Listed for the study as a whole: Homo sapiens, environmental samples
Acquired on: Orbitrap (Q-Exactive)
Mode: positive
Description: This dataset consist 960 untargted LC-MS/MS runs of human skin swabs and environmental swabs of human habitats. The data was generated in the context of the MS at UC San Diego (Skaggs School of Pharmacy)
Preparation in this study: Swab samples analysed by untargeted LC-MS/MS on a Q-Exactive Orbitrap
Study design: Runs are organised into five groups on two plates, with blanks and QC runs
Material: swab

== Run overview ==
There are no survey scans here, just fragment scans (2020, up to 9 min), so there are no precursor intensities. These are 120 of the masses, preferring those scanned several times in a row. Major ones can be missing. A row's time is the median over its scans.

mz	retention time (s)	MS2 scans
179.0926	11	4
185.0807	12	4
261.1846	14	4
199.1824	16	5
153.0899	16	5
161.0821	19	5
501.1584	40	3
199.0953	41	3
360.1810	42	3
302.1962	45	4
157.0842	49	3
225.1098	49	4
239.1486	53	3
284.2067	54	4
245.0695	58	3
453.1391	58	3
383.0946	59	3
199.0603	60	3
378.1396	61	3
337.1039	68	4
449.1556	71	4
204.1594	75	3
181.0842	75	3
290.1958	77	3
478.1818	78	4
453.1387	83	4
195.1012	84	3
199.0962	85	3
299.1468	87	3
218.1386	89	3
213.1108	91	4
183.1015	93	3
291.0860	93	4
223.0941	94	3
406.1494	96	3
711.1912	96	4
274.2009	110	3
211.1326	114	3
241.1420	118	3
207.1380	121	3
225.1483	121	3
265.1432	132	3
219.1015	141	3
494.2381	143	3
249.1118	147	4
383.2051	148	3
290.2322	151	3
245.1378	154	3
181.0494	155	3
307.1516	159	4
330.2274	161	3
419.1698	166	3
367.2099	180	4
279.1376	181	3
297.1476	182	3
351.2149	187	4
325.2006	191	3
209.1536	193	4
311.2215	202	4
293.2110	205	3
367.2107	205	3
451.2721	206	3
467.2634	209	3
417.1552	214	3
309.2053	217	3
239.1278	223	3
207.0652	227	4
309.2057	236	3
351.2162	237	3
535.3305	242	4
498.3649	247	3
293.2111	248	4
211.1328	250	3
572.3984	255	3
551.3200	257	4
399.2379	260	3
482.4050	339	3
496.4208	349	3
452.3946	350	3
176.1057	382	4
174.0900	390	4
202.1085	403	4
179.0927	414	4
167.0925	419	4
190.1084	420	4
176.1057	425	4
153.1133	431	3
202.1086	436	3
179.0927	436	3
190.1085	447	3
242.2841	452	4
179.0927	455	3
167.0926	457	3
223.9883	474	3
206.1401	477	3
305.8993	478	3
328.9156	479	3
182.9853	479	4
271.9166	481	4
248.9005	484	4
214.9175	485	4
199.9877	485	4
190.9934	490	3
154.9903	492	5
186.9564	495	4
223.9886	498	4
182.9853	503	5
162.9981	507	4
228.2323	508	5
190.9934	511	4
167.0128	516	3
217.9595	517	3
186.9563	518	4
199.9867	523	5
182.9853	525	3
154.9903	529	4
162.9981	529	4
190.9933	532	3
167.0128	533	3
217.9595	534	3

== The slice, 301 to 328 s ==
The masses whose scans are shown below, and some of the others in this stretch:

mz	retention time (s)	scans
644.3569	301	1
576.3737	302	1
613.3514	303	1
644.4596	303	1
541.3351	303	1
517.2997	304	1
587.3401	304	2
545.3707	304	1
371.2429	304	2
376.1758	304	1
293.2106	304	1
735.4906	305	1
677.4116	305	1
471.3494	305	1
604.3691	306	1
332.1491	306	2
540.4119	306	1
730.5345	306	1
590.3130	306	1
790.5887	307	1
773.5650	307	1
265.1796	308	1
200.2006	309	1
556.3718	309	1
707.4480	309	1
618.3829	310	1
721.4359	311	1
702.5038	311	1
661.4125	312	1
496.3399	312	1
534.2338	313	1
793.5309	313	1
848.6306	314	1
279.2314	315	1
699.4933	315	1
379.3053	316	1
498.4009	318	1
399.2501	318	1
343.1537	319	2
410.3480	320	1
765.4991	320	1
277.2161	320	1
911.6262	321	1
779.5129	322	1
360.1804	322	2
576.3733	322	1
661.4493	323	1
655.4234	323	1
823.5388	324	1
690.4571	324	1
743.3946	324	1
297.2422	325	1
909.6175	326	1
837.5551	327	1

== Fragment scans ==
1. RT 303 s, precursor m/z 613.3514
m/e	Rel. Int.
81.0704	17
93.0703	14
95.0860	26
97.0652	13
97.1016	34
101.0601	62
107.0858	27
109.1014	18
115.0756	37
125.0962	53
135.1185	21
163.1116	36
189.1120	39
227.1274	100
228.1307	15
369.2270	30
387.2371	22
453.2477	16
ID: By mass alone: 163.1116 C11H15O+, 115.0756 C6H11O2+, 109.1014 C8H13+, 107.0858 C8H11+, 101.0601 C5H9O2+, 97.1016 C7H13+, 97.0652 C6H9O+, 95.0860 C7H11+, 93.0703 C7H9+, 81.0704 C6H9+.

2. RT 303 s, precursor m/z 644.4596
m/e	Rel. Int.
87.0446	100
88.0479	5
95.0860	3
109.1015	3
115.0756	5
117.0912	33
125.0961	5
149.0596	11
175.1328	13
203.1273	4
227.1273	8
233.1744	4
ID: Best ion formula, uncertain: C31H66NO12+. The call may need more than this one scan. Estimated probability 0.60.
Peak formulas, by exact mass: 233.1744 C12H25O4+ | 227.1273 C12H19O4+ | 203.1273 C10H19O4+ | 175.1328 C9H19O3+ | 149.0596 C9H9O2+ | 117.0912 C6H13O2+ | 115.0756 C6H11O2+ | 87.0446 C4H7O2+

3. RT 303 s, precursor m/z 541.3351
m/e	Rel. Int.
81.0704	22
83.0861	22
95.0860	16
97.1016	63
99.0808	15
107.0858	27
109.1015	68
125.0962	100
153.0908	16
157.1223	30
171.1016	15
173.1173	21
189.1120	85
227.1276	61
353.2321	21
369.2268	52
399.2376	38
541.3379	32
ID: By mass alone: 173.1173 C9H17O3+, 171.1016 C9H15O3+, 157.1223 C9H17O2+, 109.1015 C8H13+, 107.0858 C8H11+, 99.0808 C6H11O+, 97.1016 C7H13+, 95.0860 C7H11+, 83.0861 C6H11+, 81.0704 C6H9+. Formula candidates: C29H49O9+, score 0.49.

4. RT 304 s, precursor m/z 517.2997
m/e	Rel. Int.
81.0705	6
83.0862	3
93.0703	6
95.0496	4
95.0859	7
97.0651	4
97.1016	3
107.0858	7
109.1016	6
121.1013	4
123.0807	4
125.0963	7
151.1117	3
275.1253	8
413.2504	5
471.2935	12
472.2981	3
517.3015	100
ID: Neutral losses: CH2O2 to 471.2935. By mass alone: 151.1117 C10H15O+, 121.1013 C9H13+, 109.1016 C8H13+, 107.0858 C8H11+, 97.1016 C7H13+, 97.0651 C6H9O+, 95.0859 C7H11+, 95.0496 C6H7O+, 93.0703 C7H9+, 83.0862 C6H11+, 81.0705 C6H9+.

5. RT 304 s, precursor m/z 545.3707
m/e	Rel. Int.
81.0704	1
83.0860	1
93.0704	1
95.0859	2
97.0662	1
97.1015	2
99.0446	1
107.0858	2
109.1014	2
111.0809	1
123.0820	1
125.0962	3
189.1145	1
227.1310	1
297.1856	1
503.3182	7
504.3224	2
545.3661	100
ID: By mass alone: 111.0809 C7H11O+, 109.1014 C8H13+, 107.0858 C8H11+, 99.0446 C5H7O2+, 97.1015 C7H13+, 95.0859 C7H11+, 93.0704 C7H9+, 83.0860 C6H11+, 81.0704 C6H9+.

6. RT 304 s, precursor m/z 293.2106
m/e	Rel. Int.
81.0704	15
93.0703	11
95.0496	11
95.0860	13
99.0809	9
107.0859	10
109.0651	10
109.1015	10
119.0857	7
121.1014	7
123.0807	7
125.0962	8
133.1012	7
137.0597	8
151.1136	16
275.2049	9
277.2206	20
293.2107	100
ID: The ion is C18H29O3+. Estimated probability 1.00. Class: Fatty Acyls.
Peak formulas, by exact mass: 293.2107 C18H29O3+ precursor | 137.0597 C8H9O2+ | 133.1012 C10H13+ | 121.1014 C9H13+ | 119.0857 C9H11+ | 109.1015 C8H13+ | 109.0651 C7H9O+ | 107.0859 C8H11+ | 99.0809 C6H11O+ | 95.0860 C7H11+ | 95.0496 C6H7O+ | 93.0703 C7H9+ | 81.0704 C6H9+

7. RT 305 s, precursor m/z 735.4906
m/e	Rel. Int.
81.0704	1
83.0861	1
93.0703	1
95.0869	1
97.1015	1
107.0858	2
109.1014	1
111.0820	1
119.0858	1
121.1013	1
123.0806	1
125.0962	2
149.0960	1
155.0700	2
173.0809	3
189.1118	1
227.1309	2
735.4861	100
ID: By mass alone: 149.0960 C10H13O+, 121.1013 C9H13+, 119.0858 C9H11+, 109.1014 C8H13+, 107.0858 C8H11+, 97.1015 C7H13+, 93.0703 C7H9+, 83.0861 C6H11+, 81.0704 C6H9+.

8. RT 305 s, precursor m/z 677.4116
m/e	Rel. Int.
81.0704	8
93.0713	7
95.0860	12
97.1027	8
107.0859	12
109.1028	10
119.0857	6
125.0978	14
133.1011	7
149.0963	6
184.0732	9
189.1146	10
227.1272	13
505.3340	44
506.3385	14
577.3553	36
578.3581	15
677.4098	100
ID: By mass alone: 149.0963 C10H13O+, 133.1011 C10H13+, 119.0857 C9H11+, 107.0859 C8H11+, 95.0860 C7H11+, 81.0704 C6H9+.

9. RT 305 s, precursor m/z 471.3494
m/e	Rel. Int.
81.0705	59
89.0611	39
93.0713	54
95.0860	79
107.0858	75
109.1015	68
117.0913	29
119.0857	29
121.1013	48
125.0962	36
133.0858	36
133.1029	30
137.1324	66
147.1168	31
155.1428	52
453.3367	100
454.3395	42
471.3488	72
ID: C30H47O4+; most likely C30H46O4 as [M+H]+. No structure assigned. Estimated probability 0.89.
Peak formulas, by exact mass: 471.3488 C30H47O4+ precursor | 453.3367 C30H45O3+ (loss of H2O) | 155.1428 C10H19O+ | 147.1168 C11H15+ | 137.1324 C10H17+ | 121.1013 C9H13+ | 119.0857 C9H11+ | 117.0913 C6H13O2+ | 109.1015 C8H13+ | 107.0858 C8H11+ | 95.0860 C7H11+ | 81.0705 C6H9+

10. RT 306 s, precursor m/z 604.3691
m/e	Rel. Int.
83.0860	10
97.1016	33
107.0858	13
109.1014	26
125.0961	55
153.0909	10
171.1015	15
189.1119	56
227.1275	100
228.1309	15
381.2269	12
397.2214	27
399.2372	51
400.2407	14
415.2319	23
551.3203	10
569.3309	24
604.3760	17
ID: Best ion formula, uncertain: C30H54NO11+.
Peak formulas, by exact mass: 604.3760 C30H54NO11+ precursor | 569.3309 C30H49O10+ (loss of H2O + NH3) | 551.3203 C30H47O9+ (loss of 2 H2O + NH3) | 415.2319 C21H35O8+ | 399.2372 C21H35O7+ | 397.2214 C21H33O7+ | 381.2269 C21H33O6+ | 227.1275 C12H19O4+ | 189.1119 C9H17O4+ | 171.1015 C9H15O3+ | 153.0909 C9H13O2+ | 109.1014 C8H13+ | 107.0858 C8H11+ | 97.1016 C7H13+ | 83.0860 C6H11+

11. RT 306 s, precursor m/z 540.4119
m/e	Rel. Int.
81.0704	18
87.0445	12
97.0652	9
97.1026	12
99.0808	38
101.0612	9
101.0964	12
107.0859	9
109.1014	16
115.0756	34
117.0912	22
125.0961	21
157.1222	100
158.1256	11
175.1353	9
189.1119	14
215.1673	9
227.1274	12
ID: C27H58NO9+; most likely C27H54O9 as [M+NH4]+. No structure assigned. Estimated probability 0.89. Class: Organooxygen compounds.
Peak formulas, by exact mass: 227.1274 C12H19O4+ | 189.1119 C9H17O4+ | 157.1222 C9H17O2+ | 117.0912 C6H13O2+ | 115.0756 C6H11O2+ | 109.1014 C8H13+ | 107.0859 C8H11+ | 101.0964 C6H13O+ | 99.0808 C6H11O+ | 97.0652 C6H9O+ | 87.0445 C4H7O2+ | 81.0704 C6H9+
Structure candidates for C27H54O9 [M+NH4]+, most likely first: C=CCOCC(C)OCC(C)OCC(C)OCC(C)OCC(C)OCC(C)OCC(C)OCC(C)O (in silico), p=0.20 | something else, p=0.80

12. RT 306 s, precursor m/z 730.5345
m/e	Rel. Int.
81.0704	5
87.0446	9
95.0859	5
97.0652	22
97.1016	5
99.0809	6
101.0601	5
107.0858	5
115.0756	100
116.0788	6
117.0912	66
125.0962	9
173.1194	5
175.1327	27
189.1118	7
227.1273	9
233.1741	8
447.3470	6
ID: By mass alone: 117.0912 C6H13O2+, 115.0756 C6H11O2+, 107.0858 C8H11+, 99.0809 C6H11O+, 97.1016 C7H13+, 97.0652 C6H9O+, 95.0859 C7H11+, 87.0446 C4H7O2+. Formula candidates: C40H77NO8P+, score 0.16.

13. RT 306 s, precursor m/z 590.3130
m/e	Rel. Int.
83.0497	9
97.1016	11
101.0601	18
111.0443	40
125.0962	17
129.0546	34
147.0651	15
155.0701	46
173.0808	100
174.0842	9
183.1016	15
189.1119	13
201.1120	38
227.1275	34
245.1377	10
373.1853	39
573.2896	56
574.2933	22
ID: C28H48NO12+; most likely C28H44O12 as [M+NH4]+. No structure assigned. Estimated probability 0.95.
Peak formulas, by exact mass: 573.2896 C28H45O12+ (loss of NH3) | 373.1853 C18H29O8+ | 245.1377 C12H21O5+ | 227.1275 C12H19O4+ | 201.1120 C10H17O4+ | 189.1119 C9H17O4+ | 183.1016 C10H15O3+ | 173.0808 C8H13O4+ | 155.0701 C8H11O3+ | 147.0651 C6H11O4+ | 129.0546 C6H9O3+ | 111.0443 C6H7O2+ | 101.0601 C5H9O2+ | 97.1016 C7H13+ | 83.0497 C5H7O+

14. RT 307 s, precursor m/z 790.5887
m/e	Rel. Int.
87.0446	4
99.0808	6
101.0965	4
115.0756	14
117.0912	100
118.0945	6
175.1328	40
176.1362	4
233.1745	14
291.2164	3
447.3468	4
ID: Likely CC(O)COC(C)COC(C)COC(C)COC(C)COC(C)COC(C)COC(C)COC(C)COC(C)COC(C)COC(C)COC(C)CO (C39H80O14, [M+NH4]+). Estimated probability 0.76. Class: Organooxygen compounds.
Peak formulas, by exact mass: 233.1745 C12H25O4+ | 175.1328 C9H19O3+ | 117.0912 C6H13O2+ | 115.0756 C6H11O2+ | 101.0965 C6H13O+ | 99.0808 C6H11O+
Structure candidates for C39H80O14 [M+NH4]+, most likely first: CC(O)COC(C)COC(C)COC(C)COC(C)COC(C)COC(C)COC(C)COC(C)COC(C)COC(C)COC(C)COC(C)CO, p=0.76 | something else, p=0.24

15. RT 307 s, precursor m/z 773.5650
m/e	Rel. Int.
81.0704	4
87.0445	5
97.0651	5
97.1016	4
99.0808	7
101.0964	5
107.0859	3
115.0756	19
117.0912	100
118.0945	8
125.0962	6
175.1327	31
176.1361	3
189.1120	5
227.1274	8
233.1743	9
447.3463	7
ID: Appears at about the same time as scan 14, and the two masses fit one molecule, C39H80O14, as [M+NH4]+ there and [M+H]+ here. Tentatively CC(O)COC(C)COC(C)COC(C)COC(C)COC(C)COC(C)COC(C)COC(C)COC(C)COC(C)COC(C)COC(C)CO (C39H80O14, [M+H]+). Estimated probability 0.62. Class: Organooxygen compounds.
Peak formulas, by exact mass: 233.1743 C12H25O4+ | 227.1274 C12H19O4+ | 189.1120 C9H17O4+ | 175.1327 C9H19O3+ | 117.0912 C6H13O2+ | 115.0756 C6H11O2+ | 101.0964 C6H13O+ | 99.0808 C6H11O+ | 97.0651 C6H9O+ | 87.0445 C4H7O2+
Structure candidates for C39H80O14 [M+H]+, most likely first: CC(O)COC(C)COC(C)COC(C)COC(C)COC(C)COC(C)COC(C)COC(C)COC(C)COC(C)COC(C)COC(C)CO, p=0.62 | something else, p=0.38

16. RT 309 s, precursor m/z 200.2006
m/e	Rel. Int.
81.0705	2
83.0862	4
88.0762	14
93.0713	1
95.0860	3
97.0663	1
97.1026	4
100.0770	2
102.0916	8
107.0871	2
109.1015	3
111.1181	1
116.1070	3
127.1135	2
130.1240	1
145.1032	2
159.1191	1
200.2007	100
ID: The ion is C12H26NO+. A better scan would help confirm this. Estimated probability 0.96.
Peak formulas, by exact mass: 200.2007 C12H26NO+ precursor | 116.1070 C6H14NO+ (loss of C6H12) | 109.1015 C8H13+ | 102.0916 C5H12NO+ (loss of C7H14) | 95.0860 C7H11+ | 88.0762 C4H10NO+ | 83.0862 C6H11+ | 81.0705 C6H9+
Structure candidates for C12H25NO [M+H]+, most likely first: Dodecanamide, CCCCCCCCCCCC(N)=O, p=0.30 | something else, p=0.70

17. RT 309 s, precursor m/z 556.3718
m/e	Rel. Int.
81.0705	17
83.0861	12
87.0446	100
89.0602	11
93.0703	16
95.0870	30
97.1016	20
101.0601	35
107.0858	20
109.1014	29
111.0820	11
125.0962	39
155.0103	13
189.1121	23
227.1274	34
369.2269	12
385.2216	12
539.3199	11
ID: Best ion formula, uncertain: C27H50N5O7+. The call may need more than this one scan. Estimated probability 0.61.
Peak formulas, by exact mass: 385.2216 C20H33O7+ | 369.2269 C20H33O6+ | 227.1274 C12H19O4+ | 189.1121 C9H17O4+ | 109.1014 C8H13+ | 107.0858 C8H11+ | 101.0601 C5H9O2+ | 97.1016 C7H13+ | 93.0703 C7H9+ | 87.0446 C4H7O2+ | 83.0861 C6H11+ | 81.0705 C6H9+

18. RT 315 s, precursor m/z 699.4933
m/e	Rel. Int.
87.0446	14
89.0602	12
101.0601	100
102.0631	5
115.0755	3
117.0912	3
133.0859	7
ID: By mass alone: 133.0859 C6H13O3+, 101.0601 C5H9O2+, 89.0602 C4H9O2+, 87.0446 C4H7O2+. Formula candidates: C41H67N2O7+, score 0.27; C39H72O8P+, score 0.21.

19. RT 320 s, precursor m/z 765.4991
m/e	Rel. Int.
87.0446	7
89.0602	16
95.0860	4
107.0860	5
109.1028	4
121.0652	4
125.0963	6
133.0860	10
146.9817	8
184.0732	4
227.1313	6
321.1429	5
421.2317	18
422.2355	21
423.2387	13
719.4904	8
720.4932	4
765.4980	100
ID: By mass alone: 133.0860 C6H13O3+, 121.0652 C8H9O+, 107.0860 C8H11+, 95.0860 C7H11+, 89.0602 C4H9O2+, 87.0446 C4H7O2+. Possible markers: 133.0860 (polyethylene glycol unit), 89.0602 (polyethylene glycol unit).

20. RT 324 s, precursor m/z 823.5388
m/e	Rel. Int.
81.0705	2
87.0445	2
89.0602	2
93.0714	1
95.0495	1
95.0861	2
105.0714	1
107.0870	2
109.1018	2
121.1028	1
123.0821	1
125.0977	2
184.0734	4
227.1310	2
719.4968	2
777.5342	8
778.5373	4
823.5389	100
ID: Neutral losses: CH2O2 to 777.5342. By mass alone: 109.1018 C8H13+, 95.0861 C7H11+, 95.0495 C6H7O+, 89.0602 C4H9O2+, 87.0445 C4H7O2+, 81.0705 C6H9+. Possible markers: 89.0602 (polyethylene glycol unit).

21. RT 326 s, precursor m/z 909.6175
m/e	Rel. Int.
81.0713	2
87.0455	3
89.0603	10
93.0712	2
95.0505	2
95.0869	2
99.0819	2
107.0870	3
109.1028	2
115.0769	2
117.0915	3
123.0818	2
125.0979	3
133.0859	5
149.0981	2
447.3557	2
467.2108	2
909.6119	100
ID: By mass alone: 133.0859 C6H13O3+, 117.0915 C6H13O2+, 89.0603 C4H9O2+. Possible markers: 133.0859 (polyethylene glycol unit), 89.0603 (polyethylene glycol unit).

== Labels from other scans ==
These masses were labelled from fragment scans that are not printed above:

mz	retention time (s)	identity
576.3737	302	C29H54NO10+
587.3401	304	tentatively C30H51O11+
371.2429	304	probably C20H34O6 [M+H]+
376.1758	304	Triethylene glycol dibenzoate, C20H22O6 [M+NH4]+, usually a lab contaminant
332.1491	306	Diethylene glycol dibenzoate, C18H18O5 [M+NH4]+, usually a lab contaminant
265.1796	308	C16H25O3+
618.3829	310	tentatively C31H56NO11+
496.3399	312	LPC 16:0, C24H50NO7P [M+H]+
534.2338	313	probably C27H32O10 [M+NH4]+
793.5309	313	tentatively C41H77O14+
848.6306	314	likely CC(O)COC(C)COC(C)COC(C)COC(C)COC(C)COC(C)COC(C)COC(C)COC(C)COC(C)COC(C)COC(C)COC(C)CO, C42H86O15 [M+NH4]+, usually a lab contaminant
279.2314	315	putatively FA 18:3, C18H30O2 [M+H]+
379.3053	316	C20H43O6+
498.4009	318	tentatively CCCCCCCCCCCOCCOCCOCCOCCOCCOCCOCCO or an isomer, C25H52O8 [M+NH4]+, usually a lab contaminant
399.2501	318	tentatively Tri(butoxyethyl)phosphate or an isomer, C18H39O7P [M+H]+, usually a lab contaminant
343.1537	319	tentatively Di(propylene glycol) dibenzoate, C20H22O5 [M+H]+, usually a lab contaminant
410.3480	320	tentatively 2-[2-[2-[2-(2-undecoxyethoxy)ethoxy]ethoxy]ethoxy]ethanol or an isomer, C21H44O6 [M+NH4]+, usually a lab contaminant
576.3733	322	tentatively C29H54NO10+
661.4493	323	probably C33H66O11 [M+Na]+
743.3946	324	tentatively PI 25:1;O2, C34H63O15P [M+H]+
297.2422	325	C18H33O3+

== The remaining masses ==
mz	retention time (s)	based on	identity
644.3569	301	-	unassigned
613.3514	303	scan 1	unassigned
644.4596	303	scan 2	tentatively C31H66NO12+
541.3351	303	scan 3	unassigned
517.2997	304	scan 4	unassigned
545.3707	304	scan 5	unassigned
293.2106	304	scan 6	C18H29O3+
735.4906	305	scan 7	unassigned
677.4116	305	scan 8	unassigned
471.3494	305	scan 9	probably C30H46O4 [M+H]+
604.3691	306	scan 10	tentatively C30H54NO11+
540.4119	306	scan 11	probably C27H54O9 [M+NH4]+
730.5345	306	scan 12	unassigned
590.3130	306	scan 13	probably C28H44O12 [M+NH4]+
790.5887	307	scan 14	likely CC(O)COC(C)COC(C)COC(C)COC(C)COC(C)COC(C)COC(C)COC(C)COC(C)COC(C)COC(C)COC(C)CO, C39H80O14 [M+NH4]+, usually a lab contaminant
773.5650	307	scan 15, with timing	probably [M+H]+ of the molecule that gives 790.5887 (C39H80O14), usually a lab contaminant
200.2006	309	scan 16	probably C12H26NO+
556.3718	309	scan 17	tentatively C27H50N5O7+
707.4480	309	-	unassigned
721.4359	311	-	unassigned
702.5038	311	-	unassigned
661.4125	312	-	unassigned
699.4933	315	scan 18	unassigned
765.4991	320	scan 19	unassigned
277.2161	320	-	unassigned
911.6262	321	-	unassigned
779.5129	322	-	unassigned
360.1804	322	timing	probably [M+NH4]+ of the molecule that gives 343.1537 (tentatively Di(propylene glycol) dibenzoate), usually a lab contaminant
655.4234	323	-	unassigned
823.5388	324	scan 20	unassigned
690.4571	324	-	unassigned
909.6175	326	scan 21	unassigned
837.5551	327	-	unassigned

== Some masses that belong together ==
- At 307 s, 2 masses probably come from one molecule, likely CC(O)COC(C)COC(C)COC(C)COC(C)COC(C)COC(C)COC(C)COC(C)COC(C)COC(C)COC(C)COC(C)CO (C39H80O14), usually a lab contaminant: 790.5887 [M+NH4]+ and 773.5650 [M+H]+.
- At 319 s, 2 masses probably come from one molecule, tentatively Di(propylene glycol) dibenzoate (C20H22O5), usually a lab contaminant: 343.1537 [M+H]+ and 360.1804 [M+NH4]+.